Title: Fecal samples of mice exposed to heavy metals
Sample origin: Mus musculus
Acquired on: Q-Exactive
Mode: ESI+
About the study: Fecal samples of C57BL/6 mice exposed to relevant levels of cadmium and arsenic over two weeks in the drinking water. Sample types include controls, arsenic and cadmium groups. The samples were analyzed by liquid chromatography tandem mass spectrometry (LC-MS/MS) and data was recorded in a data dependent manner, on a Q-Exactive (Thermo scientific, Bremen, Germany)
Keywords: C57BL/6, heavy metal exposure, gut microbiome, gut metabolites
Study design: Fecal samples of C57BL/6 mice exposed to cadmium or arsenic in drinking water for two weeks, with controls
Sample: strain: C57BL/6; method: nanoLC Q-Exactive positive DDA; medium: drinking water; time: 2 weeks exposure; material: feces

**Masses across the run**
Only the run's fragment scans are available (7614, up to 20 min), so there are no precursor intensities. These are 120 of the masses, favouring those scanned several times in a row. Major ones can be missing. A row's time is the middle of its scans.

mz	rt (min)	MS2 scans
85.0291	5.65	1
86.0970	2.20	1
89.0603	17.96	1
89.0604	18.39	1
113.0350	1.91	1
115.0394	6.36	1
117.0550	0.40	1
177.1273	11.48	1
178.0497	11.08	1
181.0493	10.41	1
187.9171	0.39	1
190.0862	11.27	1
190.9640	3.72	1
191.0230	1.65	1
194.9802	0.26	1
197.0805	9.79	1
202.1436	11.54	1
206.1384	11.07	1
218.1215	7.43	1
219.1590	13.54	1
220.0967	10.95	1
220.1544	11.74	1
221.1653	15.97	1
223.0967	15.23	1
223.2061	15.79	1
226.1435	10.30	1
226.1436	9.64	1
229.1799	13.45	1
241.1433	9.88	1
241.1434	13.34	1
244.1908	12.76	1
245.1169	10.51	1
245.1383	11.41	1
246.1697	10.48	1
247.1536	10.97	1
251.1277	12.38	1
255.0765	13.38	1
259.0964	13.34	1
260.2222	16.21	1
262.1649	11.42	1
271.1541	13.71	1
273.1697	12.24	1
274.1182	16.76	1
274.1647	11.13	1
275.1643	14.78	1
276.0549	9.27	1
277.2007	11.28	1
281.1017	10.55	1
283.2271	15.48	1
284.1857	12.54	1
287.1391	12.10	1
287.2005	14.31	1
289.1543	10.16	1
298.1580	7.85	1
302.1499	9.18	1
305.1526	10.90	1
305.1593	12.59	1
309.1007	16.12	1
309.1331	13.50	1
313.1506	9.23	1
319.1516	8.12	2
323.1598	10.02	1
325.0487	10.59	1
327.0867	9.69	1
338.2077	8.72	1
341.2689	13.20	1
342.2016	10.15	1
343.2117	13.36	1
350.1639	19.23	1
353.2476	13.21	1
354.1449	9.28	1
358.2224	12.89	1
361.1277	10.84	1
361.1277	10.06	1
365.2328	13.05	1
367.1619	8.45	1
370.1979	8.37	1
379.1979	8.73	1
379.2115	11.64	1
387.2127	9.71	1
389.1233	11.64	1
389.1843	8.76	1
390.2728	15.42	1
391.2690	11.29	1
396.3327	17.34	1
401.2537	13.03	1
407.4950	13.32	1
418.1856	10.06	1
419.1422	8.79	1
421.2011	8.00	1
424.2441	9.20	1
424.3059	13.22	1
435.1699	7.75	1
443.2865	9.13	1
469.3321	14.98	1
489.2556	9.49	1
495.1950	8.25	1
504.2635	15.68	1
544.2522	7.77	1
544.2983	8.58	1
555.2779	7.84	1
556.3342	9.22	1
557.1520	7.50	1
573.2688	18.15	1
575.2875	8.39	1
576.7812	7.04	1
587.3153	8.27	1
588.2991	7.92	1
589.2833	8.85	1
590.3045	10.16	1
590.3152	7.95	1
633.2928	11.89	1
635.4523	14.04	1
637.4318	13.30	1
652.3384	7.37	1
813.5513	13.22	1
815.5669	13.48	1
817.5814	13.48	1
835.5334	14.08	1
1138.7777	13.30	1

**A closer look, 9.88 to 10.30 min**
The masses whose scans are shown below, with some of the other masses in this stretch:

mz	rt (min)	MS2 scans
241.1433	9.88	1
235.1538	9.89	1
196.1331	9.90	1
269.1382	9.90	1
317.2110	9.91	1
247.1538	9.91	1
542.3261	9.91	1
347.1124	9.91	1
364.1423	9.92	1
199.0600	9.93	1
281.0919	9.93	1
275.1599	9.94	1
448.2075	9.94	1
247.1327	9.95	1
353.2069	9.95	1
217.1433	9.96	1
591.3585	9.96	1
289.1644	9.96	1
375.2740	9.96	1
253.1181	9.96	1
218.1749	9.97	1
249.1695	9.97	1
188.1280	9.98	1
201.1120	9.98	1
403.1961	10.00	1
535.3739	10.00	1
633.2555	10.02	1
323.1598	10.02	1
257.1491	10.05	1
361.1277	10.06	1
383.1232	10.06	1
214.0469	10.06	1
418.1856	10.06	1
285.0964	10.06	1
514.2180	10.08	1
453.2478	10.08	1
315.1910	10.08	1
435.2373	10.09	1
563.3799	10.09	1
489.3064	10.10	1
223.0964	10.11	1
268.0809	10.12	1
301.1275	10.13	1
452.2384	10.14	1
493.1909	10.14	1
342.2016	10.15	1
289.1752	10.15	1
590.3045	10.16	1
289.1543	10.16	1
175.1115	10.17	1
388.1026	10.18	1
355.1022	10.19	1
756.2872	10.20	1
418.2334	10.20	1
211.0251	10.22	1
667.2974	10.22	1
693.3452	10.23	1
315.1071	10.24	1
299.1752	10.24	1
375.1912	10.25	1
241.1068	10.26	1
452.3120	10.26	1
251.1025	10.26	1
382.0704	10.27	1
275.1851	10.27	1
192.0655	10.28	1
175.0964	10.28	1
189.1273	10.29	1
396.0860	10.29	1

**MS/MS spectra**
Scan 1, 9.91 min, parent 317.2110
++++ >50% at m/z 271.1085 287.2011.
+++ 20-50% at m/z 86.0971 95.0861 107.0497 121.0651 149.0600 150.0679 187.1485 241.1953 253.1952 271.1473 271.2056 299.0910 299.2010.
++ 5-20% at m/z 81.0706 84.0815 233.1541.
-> Neutral losses: H2O to 299.2010, CH2O to 287.2011, CH2O2 to 271.2056, CH2O2 + H2O to 253.1952. Fragments with one fitting formula: 107.0497 C7H7O+, 95.0861 C7H11+, 86.0971 C5H12N+, 84.0815 C5H10N+, 81.0706 C6H9+. Commonly read as 86.0971 (leucine or isoleucine immonium), 84.0815 (lysine or pipecolate immonium), though other structures fit. No confident formula. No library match.

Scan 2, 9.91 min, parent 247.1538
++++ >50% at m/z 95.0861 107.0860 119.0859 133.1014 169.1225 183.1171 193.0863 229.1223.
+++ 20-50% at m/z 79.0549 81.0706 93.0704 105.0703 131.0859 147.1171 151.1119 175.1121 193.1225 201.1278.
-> Likely formula C12H22O5 ([M+H]+, ion C12H23O5+).
Assigned peaks:
  193.1225 = C12H17O2+ (loss of 3 H2O)
  175.1121 = C12H15O+
  169.1225 = C10H17O2+ (loss of C2H6O3)
  151.1119 = C10H15O+
  147.1171 = C11H15+
  133.1014 = C10H13+
  131.0859 = C10H11+
  119.0859 = C9H11+
  107.0860 = C8H11+
  105.0703 = C8H9+
  95.0861 = C7H11+ (loss of C5H12O5)
  93.0704 = C7H9+
  81.0706 = C6H9+ (loss of C6H14O5)
  79.0549 = C6H7+

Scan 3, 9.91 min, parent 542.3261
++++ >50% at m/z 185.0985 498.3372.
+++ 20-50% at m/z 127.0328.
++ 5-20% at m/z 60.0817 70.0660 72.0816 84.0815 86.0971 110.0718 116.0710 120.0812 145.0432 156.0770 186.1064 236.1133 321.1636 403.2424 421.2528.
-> Neutral losses: CO2 to 498.3372. Fragments with one fitting formula: 156.0770 C6H10N3O2+, 120.0812 C8H10N+, 116.0710 C5H10NO2+, 86.0971 C5H12N+, 84.0815 C5H10N+, 72.0816 C4H10N+, 70.0660 C4H8N+, 60.0817 C3H10N+. No confident formula. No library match.

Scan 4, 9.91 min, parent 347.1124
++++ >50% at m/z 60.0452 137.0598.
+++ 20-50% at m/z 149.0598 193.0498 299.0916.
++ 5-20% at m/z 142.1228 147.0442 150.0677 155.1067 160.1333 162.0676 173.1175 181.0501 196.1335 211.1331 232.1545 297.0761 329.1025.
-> Ion formula C18H19O7+; adduct and structure open.
Ranked candidates:
  guaiacylglycerol-beta-vanillic acid ether, COc1cc(C(O)C(CO)Oc2ccc(C(=O)O)cc2OC)ccc1O as [M+H-H2O]+, p=26%
  COc1cc(C2Oc3c(OC)cc(C(=O)O)cc3C2CO)ccc1O as [M+H]+, p=4%
  COc1cc(C2Oc3cc(C=O)cc(OC)c3OC2CO)ccc1O as [M+H]+, p=3%
  none of these, p=67%
Assigned peaks:
  329.1025 = C18H17O6+ (loss of H2O)
  299.0916 = C17H15O5+ (loss of CH4O2)
  297.0761 = C17H13O5+
  193.0498 = C10H9O4+ (loss of C8H10O3)
  181.0501 = C9H9O4+ (loss of C9H10O3)
  150.0677 = C9H10O2+•
  149.0598 = C9H9O2+ (loss of C9H10O5)
  147.0442 = C9H7O2+
  137.0598 = C8H9O2+

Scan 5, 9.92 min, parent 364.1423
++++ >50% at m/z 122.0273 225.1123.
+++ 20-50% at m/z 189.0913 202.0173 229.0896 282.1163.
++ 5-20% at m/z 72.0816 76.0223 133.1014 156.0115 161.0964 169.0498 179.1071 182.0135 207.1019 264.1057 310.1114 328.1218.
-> Likely formula C15H25NO7S ([M+H]+, ion C15H26NO7S+). Class: Carboxylic acids and derivatives.
Assigned peaks:
  328.1218 = C15H22NO5S+ (loss of 2 H2O)
  310.1114 = C15H20NO4S+ (loss of 3 H2O)
  282.1163 = C14H20NO3S+
  264.1057 = C14H18NO2S+
  229.0896 = C11H17O3S+ (loss of C4H9NO4)
  225.1123 = C12H17O4+ (loss of C3H9NO3S)
  207.1019 = C12H15O3+
  202.0173 = C7H8NO4S+ (loss of C8H18O3)
  189.0913 = C12H13O2+
  182.0135 = C4H8NO5S+ (loss of C11H18O2)
  179.1071 = C11H15O2+ (loss of C4H11NO5S)
  169.0498 = C8H9O4+ (loss of C7H17NO3S)
  161.0964 = C11H13O+
  156.0115 = C6H6NO2S+
  133.1014 = C10H13+
  122.0273 = C3H8NO2S+
  76.0223 = C2H6NS+
  72.0816 = C4H10N+

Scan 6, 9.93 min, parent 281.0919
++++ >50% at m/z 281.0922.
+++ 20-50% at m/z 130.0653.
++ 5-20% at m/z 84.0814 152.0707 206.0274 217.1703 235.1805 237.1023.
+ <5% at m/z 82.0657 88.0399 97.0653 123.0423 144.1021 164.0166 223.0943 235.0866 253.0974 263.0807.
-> Neutral losses: CO2 to 237.1023, CH2O2 to 235.0866. Tentative formulas, best first: C16H13N2O3+, score 0.90. The first would be C16H12N2O3 as [M+H]+. Under C16H13N2O3+: fragment formulas: 253.0974 C15H13N2O2+, 237.1023 C15H13N2O+, 235.0866 C15H11N2O+, 130.0653 C9H8N+, 88.0399 C3H6NO2+. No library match.

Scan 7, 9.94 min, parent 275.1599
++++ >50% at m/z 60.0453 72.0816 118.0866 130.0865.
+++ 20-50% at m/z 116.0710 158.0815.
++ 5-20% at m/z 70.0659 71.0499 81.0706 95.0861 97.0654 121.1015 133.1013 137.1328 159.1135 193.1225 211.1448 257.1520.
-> Tentatively CCCC(=O)NC(CO)C(=O)NC(C(=O)O)C(C)C or a related isomer (C12H22N2O5, [M+H]+). Class: Carboxylic acids and derivatives.
Ranked candidates for C12H22N2O5 [M+H]+:
  CCCC(=O)NC(CO)C(=O)NC(C(=O)O)C(C)C, p=35%
  CC(C)C(=O)NC(CO)C(=O)NC(C(=O)O)C(C)C (in silico), p=5%
  none of these, p=60%
Assigned peaks:
  257.1520 = C12H21N2O4+ (loss of H2O)
  211.1448 = C11H19N2O2+ (loss of CH2O2 + H2O)
  159.1135 = C7H15N2O2+ (loss of C5H8O3)
  158.0815 = C7H12NO3+ (loss of C5H11NO2)
  137.1328 = C10H17+ (loss of C2H6N2O5)
  133.1013 = C10H13+
  130.0865 = C6H12NO2+ (loss of C6H11NO3)
  121.1015 = C9H13+ (loss of C3H10N2O5)
  118.0866 = C5H12NO2+ (loss of C7H11NO3)
  116.0710 = C5H10NO2+ (loss of C7H13NO3)
  97.0654 = C6H9O+ (loss of C6H14N2O4)
  95.0861 = C7H11+ (loss of C5H12N2O5)
  81.0706 = C6H9+ (loss of C6H14N2O5)
  72.0816 = C4H10N+
  71.0499 = C4H7O+
  70.0659 = C4H8N+
  60.0453 = C2H6NO+

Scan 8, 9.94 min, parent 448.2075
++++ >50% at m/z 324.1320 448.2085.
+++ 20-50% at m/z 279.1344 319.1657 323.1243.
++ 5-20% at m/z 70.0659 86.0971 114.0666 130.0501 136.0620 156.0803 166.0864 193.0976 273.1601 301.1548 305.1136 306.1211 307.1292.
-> Neutral losses: C5H7NO3 to 319.1657. Tentative formulas, best first: C22H30N3O7+, score 0.65. The first would be C22H29N3O7 as [M+H]+. Under C22H30N3O7+: fragment formulas: 323.1243 C15H19N2O6+, 319.1657 C17H23N2O4+, 307.1292 C15H19N2O5+, 305.1136 C15H17N2O5+, 301.1548 C17H21N2O3+, 279.1344 C14H19N2O4+, 273.1601 C16H21N2O2+, 193.0976 C10H13N2O2+, 166.0864 C9H12NO2+, 130.0501 C5H8NO3+, 114.0666 C4H8N3O+, 86.0971 C5H12N+, 70.0659 C4H8N+. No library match.

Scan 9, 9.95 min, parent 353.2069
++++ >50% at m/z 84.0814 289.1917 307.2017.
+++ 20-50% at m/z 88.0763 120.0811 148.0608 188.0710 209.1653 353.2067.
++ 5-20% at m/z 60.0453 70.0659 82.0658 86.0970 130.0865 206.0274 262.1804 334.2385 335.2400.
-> Best ion formula, uncertain: C18H29N2O5+.
Assigned peaks:
  353.2067 = C18H29N2O5+ precursor
  307.2017 = C17H27N2O3+ (loss of CH2O2)
  289.1917 = C17H25N2O2+ (loss of CH2O2 + H2O)
  262.1804 = C16H24NO2+ (loss of C2H5NO3)
  209.1653 = C12H21N2O+ (loss of C6H8O4)
  188.0710 = C11H10NO2+
  148.0608 = C5H10NO4+
  130.0865 = C6H12NO2+
  120.0811 = C8H10N+
  88.0763 = C4H10NO+
  86.0970 = C5H12N+
  84.0814 = C5H10N+
  82.0658 = C5H8N+
  70.0659 = C4H8N+
  60.0453 = C2H6NO+

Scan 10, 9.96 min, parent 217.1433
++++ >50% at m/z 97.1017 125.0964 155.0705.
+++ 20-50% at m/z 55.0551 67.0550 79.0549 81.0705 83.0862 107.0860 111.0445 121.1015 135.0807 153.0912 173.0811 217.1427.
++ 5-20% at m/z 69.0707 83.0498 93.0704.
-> Tentatively 10-Methoxy-10-oxodecanoic acid, COC(=O)CCCCCCCCC(=O)O or a related isomer (C11H20O4, [M+H]+).
Assigned peaks:
  217.1427 = C11H21O4+ precursor
  173.0811 = C8H13O4+ (loss of C3H8)
  155.0705 = C8H11O3+
  153.0912 = C9H13O2+
  135.0807 = C9H11O+
  125.0964 = C8H13O+ (loss of C3H8O3)
  121.1015 = C9H13+
  111.0445 = C6H7O2+
  107.0860 = C8H11+
  97.1017 = C7H13+ (loss of C4H8O4)
  93.0704 = C7H9+
  83.0862 = C6H11+ (loss of C5H10O4)
  83.0498 = C5H7O+ (loss of C6H14O3)
  81.0705 = C6H9+ (loss of C5H12O4)
  79.0549 = C6H7+
  69.0707 = C5H9+ (loss of C6H12O4)
  67.0550 = C5H7+ (loss of C6H14O4)
  55.0551 = C4H7+ (loss of C7H14O4)

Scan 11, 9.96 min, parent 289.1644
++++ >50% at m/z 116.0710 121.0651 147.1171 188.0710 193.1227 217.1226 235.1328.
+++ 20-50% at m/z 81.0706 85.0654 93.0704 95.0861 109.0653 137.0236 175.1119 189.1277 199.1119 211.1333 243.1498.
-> Neutral losses: 3 H2O to 235.1328. Fragments with one fitting formula: 116.0710 C5H10NO2+, 95.0861 C7H11+, 93.0704 C7H9+, 85.0654 C5H9O+, 81.0706 C6H9+. No confident formula. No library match.

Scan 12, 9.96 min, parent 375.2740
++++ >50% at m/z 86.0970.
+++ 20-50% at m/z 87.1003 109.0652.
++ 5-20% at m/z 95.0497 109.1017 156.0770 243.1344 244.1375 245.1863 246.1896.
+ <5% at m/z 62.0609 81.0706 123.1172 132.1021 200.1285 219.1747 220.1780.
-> Fragments with one fitting formula: 156.0770 C6H10N3O2+, 109.1017 C8H13+, 95.0497 C6H7O+, 86.0970 C5H12N+. Commonly read as 86.0970 (leucine or isoleucine immonium), though other structures fit. No confident formula. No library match.

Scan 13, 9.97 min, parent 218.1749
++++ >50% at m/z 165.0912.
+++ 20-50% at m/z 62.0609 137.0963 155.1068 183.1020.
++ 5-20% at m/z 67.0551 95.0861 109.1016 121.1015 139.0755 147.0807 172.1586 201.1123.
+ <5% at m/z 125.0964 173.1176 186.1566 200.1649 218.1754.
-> Likely formula C11H23NO3 ([M+H]+, ion C11H24NO3+). Some main peaks are unassigned, so the spectrum may be mixed.

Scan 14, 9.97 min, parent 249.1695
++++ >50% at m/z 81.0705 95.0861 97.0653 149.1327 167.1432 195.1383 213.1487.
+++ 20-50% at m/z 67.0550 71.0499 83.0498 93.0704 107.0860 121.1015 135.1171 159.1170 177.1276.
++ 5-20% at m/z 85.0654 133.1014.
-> Likely formula C12H24O5 ([M+H]+, ion C12H25O5+).
Ranked candidates for C12H24O5 [M+H]+:
  O=C(O)CCCCCCCCC(O)C(O)CO (in silico), p=9%
  O=C(O)CCCCCCCC(O)C(O)CCO (in silico), p=3%
  none of these, p=88%
Assigned peaks:
  213.1487 = C12H21O3+ (loss of 2 H2O)
  195.1383 = C12H19O2+ (loss of 3 H2O)
  177.1276 = C12H17O+
  167.1432 = C11H19O+
  159.1170 = C12H15+
  149.1327 = C11H17+
  135.1171 = C10H15+
  133.1014 = C10H13+
  121.1015 = C9H13+
  107.0860 = C8H11+
  97.0653 = C6H9O+
  95.0861 = C7H11+
  93.0704 = C7H9+
  85.0654 = C5H9O+ (loss of C7H16O4)
  83.0498 = C5H7O+
  81.0705 = C6H9+
  71.0499 = C4H7O+ (loss of C8H18O4)
  67.0550 = C5H7+

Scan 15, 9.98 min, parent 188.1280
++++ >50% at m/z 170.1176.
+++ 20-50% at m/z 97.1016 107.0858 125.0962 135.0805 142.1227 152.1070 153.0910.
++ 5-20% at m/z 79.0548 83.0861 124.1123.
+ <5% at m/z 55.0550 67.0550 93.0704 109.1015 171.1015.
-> Tentatively 9-amino-9-oxononanoic acid, NC(=O)CCCCCCCC(=O)O (C9H17NO3, [M+H]+). Class: Fatty Acyls.
Ranked candidates for C9H17NO3 [M+H]+:
  9-amino-9-oxononanoic acid, NC(=O)CCCCCCCC(=O)O, p=53%
  8-amino-7-oxononanoic acid, CC(N)C(=O)CCCCCC(=O)O, p=7%
  8-amino-2-methyl-8-oxooctanoic acid, CC(CCCCCC(N)=O)C(=O)O, p=5%
  none of these, p=35%
Assigned peaks:
  170.1176 = C9H16NO2+ (loss of H2O)
  153.0910 = C9H13O2+ (loss of H2O + NH3)
  152.1070 = C9H14NO+ (loss of 2 H2O)
  142.1227 = C8H16NO+ (loss of CH2O2)
  135.0805 = C9H11O+ (loss of 2 H2O + NH3)
  125.0962 = C8H13O+ (loss of CH5NO2)
  124.1123 = C8H14N+ (loss of CH2O2 + H2O)
  109.1015 = C8H13+ (loss of CH5NO3)
  107.0858 = C8H11+
  97.1016 = C7H13+ (loss of C2H5NO3)
  93.0704 = C7H9+
  83.0861 = C6H11+ (loss of C3H7NO3)
  79.0548 = C6H7+
  67.0550 = C5H7+ (loss of C4H11NO3)

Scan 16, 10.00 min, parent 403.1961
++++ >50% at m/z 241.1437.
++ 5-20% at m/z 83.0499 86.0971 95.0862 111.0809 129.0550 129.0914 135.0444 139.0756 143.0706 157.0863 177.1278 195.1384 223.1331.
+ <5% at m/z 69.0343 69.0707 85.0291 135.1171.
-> Likely formula C19H30O9 ([M+H]+, ion C19H31O9+).
Assigned peaks:
  241.1437 = C13H21O4+ (loss of C6H10O5)
  223.1331 = C13H19O3+ (loss of C6H12O6)
  195.1384 = C12H19O2+
  177.1278 = C12H17O+
  157.0863 = C8H13O3+
  143.0706 = C7H11O3+
  139.0756 = C8H11O2+
  135.1171 = C10H15+
  135.0444 = C8H7O2+
  129.0914 = C7H13O2+
  129.0550 = C6H9O3+
  111.0809 = C7H11O+
  95.0862 = C7H11+
  85.0291 = C4H5O2+
  83.0499 = C5H7O+
  69.0707 = C5H9+
  69.0343 = C4H5O+

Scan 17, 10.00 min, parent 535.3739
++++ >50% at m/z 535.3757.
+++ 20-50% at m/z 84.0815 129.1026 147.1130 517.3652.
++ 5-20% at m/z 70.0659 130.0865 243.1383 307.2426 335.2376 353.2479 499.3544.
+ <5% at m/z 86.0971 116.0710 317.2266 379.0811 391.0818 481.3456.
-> Level 3: related to the [M+H]+ ion of Lys-CDCA, CC(CCC(=O)NC(CCCCN)C(=O)O)C1CCC2C3C(O)CC4CC(O)CCC4(C)C3CCC12C, with +O -H2 (+13.9793 Da). Likely C30H50N2O6, observed as [M+H]+. The link is tentative.
Assigned peaks:
  535.3757 = C30H51N2O6+ precursor
  517.3652 = C30H49N2O5+ (loss of H2O)
  499.3544 = C30H47N2O4+ (loss of 2 H2O)
  481.3456 = C30H45N2O3+ (loss of 3 H2O)
  243.1383 = C16H19O2+
  147.1130 = C6H15N2O2+
  130.0865 = C6H12NO2+
  129.1026 = C6H13N2O+
  84.0815 = C5H10N+

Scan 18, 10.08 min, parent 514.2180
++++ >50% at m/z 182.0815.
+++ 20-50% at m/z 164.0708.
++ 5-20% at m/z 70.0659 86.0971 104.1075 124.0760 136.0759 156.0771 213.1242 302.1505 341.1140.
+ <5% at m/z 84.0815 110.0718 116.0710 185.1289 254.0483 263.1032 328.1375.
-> Fragments with one fitting formula: 156.0771 C6H10N3O2+, 104.1075 C5H14NO+, 86.0971 C5H12N+, 70.0659 C4H8N+. No confident formula. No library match.

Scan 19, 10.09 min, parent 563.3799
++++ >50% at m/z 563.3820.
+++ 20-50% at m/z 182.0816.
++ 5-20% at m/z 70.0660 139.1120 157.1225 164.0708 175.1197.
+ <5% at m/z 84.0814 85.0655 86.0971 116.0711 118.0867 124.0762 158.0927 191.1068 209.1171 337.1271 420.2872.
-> Fragments with one fitting formula: 158.0927 C6H12N3O2+, 118.0867 C5H12NO2+, 116.0711 C5H10NO2+, 86.0971 C5H12N+, 85.0655 C5H9O+, 84.0814 C5H10N+, 70.0660 C4H8N+. Commonly read as 70.0660 (proline immonium), though other structures fit. Tentative formulas, best first: C30H51N4O6+, score 0.12. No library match.

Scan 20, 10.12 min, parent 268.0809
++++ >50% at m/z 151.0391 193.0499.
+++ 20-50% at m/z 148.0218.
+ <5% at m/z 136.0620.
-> Neutral losses: C2H5NO2 to 193.0499. Tentative formulas, best first: C12H14NO6+, score 0.64. The first would be C12H13NO6 as [M+H]+. Under C12H14NO6+: fragments: 193.0499 C10H9O4+, 151.0391 C8H7O3+. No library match.

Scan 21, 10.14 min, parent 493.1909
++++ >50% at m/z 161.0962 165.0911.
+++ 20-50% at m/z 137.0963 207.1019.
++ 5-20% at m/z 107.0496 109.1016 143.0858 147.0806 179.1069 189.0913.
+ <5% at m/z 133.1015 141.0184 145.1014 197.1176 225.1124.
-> Ion formula C21H33O13+; adduct and structure open.
Assigned peaks:
  225.1124 = C12H17O4+
  207.1019 = C12H15O3+
  189.0913 = C12H13O2+
  179.1069 = C11H15O2+
  165.0911 = C10H13O2+
  161.0962 = C11H13O+
  147.0806 = C10H11O+
  143.0858 = C11H11+
  141.0184 = C6H5O4+
  137.0963 = C9H13O+
  133.1015 = C10H13+
  109.1016 = C8H13+
  107.0496 = C7H7O+

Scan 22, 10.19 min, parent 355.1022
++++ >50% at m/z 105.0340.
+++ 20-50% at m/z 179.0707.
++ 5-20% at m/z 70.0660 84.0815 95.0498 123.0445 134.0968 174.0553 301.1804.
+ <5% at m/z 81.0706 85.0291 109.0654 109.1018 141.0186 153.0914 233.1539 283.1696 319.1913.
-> Ion formula C16H19O9+; adduct and structure open.
Assigned peaks:
  179.0707 = C10H11O3+ (loss of C6H8O6)
  153.0914 = C9H13O2+
  123.0445 = C7H7O2+
  109.1018 = C8H13+
  109.0654 = C7H9O+
  105.0340 = C7H5O+
  95.0498 = C6H7O+
  85.0291 = C4H5O2+
  81.0706 = C6H9+

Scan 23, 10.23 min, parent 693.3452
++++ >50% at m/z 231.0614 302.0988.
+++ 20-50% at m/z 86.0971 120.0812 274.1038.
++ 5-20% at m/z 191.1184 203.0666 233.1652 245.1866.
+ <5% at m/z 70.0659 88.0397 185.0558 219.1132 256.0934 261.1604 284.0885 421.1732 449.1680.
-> Likely formula C32H48N6O11 ([M+H]+, ion C32H49N6O11+).
Assigned peaks:
  274.1038 = C10H16N3O6+
  245.1866 = C12H25N2O3+
  233.1652 = C14H21N2O+
  231.0614 = C8H11N2O6+
  219.1132 = C12H15N2O2+
  203.0666 = C7H11N2O5+
  191.1184 = C11H15N2O+
  120.0812 = C8H10N+
  86.0971 = C5H12N+

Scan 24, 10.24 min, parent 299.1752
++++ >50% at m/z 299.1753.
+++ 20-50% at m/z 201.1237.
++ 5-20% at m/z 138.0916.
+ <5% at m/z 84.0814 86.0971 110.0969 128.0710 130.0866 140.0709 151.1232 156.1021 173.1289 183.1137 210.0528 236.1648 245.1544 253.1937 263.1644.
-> Fragments with one fitting formula: 151.1232 C9H15N2+, 84.0814 C5H10N+. Commonly read as 84.0814 (lysine or pipecolate immonium), though other structures fit. No confident formula. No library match.

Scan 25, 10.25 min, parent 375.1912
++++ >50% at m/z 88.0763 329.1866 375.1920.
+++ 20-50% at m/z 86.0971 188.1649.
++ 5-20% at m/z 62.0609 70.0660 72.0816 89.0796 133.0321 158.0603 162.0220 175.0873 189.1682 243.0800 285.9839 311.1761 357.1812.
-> Likely formula C20H26N2O5 ([M+H]+, ion C20H27N2O5+).
Assigned peaks:
  375.1920 = C20H27N2O5+ precursor
  357.1812 = C20H25N2O4+ (loss of H2O)
  329.1866 = C19H25N2O3+ (loss of CH2O2)
  311.1761 = C19H23N2O2+ (loss of CH2O2 + H2O)
  243.0800 = C18H11O+
  188.1649 = C10H22NO2+ (loss of C10H5NO3)
  175.0873 = C10H11N2O+
  158.0603 = C10H8NO+
  88.0763 = C4H10NO+
  86.0971 = C5H12N+
  72.0816 = C4H10N+
  70.0660 = C4H8N+
  62.0609 = C2H8NO+

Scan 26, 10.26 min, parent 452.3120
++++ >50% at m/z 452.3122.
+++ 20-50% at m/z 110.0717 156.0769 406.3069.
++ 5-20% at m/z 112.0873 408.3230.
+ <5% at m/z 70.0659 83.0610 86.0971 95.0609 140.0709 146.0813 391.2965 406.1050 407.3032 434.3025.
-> Level 3: related to FA 14:1 amide of histidine, with +C4H8O2 (+88.0524 Da). So [M+H]+ of C24H41N3O5. The scaffold is a hypothesis.
Assigned peaks:
  452.3122 = C24H42N3O5+ precursor
  434.3025 = C24H40N3O4+ (loss of H2O)
  406.3069 = C23H40N3O3+ (loss of CH2O2)
  156.0769 = C6H10N3O2+
  110.0717 = C5H8N3+
  95.0609 = C5H7N2+
  83.0610 = C4H7N2+

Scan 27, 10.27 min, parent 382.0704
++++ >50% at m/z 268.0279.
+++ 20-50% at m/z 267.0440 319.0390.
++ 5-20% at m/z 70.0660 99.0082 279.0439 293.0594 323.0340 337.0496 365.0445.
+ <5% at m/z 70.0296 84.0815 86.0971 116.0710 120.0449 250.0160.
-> Neutral losses: NH3 to 365.0445. Tentative formulas, best first: C15H16N3O7S+, score 0.81. Under C15H16N3O7S+: assigned ions: 365.0445 C15H13N2O7S+, 337.0496 C14H13N2O6S+, 323.0340 C13H11N2O6S+, 319.0390 C14H11N2O5S+, 293.0594 C13H13N2O4S+, 279.0439 C12H11N2O4S+, 268.0279 C11H10NO5S+, 267.0440 C11H11N2O4S+, 99.0082 C4H3O3+, 84.0815 C5H10N+, 70.0660 C4H8N+. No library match.

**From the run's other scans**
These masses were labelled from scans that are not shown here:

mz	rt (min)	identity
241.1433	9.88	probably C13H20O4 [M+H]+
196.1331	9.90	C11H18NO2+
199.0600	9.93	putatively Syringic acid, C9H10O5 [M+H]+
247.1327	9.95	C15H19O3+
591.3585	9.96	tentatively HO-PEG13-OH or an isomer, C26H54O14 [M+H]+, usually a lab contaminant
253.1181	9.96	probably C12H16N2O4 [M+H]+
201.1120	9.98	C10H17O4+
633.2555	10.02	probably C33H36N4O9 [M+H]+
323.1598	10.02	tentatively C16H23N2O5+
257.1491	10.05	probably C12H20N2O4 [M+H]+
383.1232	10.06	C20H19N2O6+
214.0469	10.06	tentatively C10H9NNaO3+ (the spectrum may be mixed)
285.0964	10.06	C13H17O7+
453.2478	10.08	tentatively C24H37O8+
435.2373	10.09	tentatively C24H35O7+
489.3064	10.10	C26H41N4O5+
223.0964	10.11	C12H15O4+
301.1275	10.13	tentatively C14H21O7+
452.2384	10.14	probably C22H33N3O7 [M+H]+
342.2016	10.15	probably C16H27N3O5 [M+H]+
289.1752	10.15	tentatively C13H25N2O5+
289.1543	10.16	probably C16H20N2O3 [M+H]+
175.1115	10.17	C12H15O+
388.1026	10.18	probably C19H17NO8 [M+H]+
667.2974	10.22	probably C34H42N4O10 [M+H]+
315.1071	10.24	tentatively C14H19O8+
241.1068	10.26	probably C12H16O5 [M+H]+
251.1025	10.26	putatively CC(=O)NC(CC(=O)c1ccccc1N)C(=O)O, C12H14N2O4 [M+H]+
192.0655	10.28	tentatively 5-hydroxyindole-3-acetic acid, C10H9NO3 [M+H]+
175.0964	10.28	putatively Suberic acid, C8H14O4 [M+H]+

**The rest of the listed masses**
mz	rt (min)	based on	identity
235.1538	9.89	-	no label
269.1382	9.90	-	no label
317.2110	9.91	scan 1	no label
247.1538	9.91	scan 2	probably C12H22O5 [M+H]+
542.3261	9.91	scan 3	no label
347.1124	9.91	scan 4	C18H19O7+
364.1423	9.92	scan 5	probably C15H25NO7S [M+H]+
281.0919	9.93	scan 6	no label
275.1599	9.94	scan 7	tentatively CCCC(=O)NC(CO)C(=O)NC(C(=O)O)C(C)C or an isomer, C12H22N2O5 [M+H]+
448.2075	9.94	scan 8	no label
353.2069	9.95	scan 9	tentatively C18H29N2O5+
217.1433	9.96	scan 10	tentatively 10-Methoxy-10-oxodecanoic acid or an isomer, C11H20O4 [M+H]+, usually a lab contaminant
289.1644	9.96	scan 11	no label
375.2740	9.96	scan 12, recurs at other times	no label (perhaps background, or a peak's tail)
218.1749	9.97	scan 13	probably C11H23NO3 [M+H]+ (the spectrum may be mixed)
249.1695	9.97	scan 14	probably C12H24O5 [M+H]+
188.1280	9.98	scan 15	tentatively 9-amino-9-oxononanoic acid, C9H17NO3 [M+H]+
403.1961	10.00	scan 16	probably C19H30O9 [M+H]+
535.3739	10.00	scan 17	probably C30H50N2O6 [M+H]+
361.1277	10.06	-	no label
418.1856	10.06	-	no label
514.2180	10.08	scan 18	no label
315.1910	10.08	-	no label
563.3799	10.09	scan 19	no label
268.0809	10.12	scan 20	no label
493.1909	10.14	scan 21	C21H33O13+
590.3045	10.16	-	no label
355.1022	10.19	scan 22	C16H19O9+
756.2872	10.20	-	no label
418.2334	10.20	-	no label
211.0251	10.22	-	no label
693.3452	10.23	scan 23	probably C32H48N6O11 [M+H]+
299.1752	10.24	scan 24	no label
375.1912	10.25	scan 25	probably C20H26N2O5 [M+H]+
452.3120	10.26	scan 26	probably C24H41N3O5 [M+H]+
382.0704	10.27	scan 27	no label
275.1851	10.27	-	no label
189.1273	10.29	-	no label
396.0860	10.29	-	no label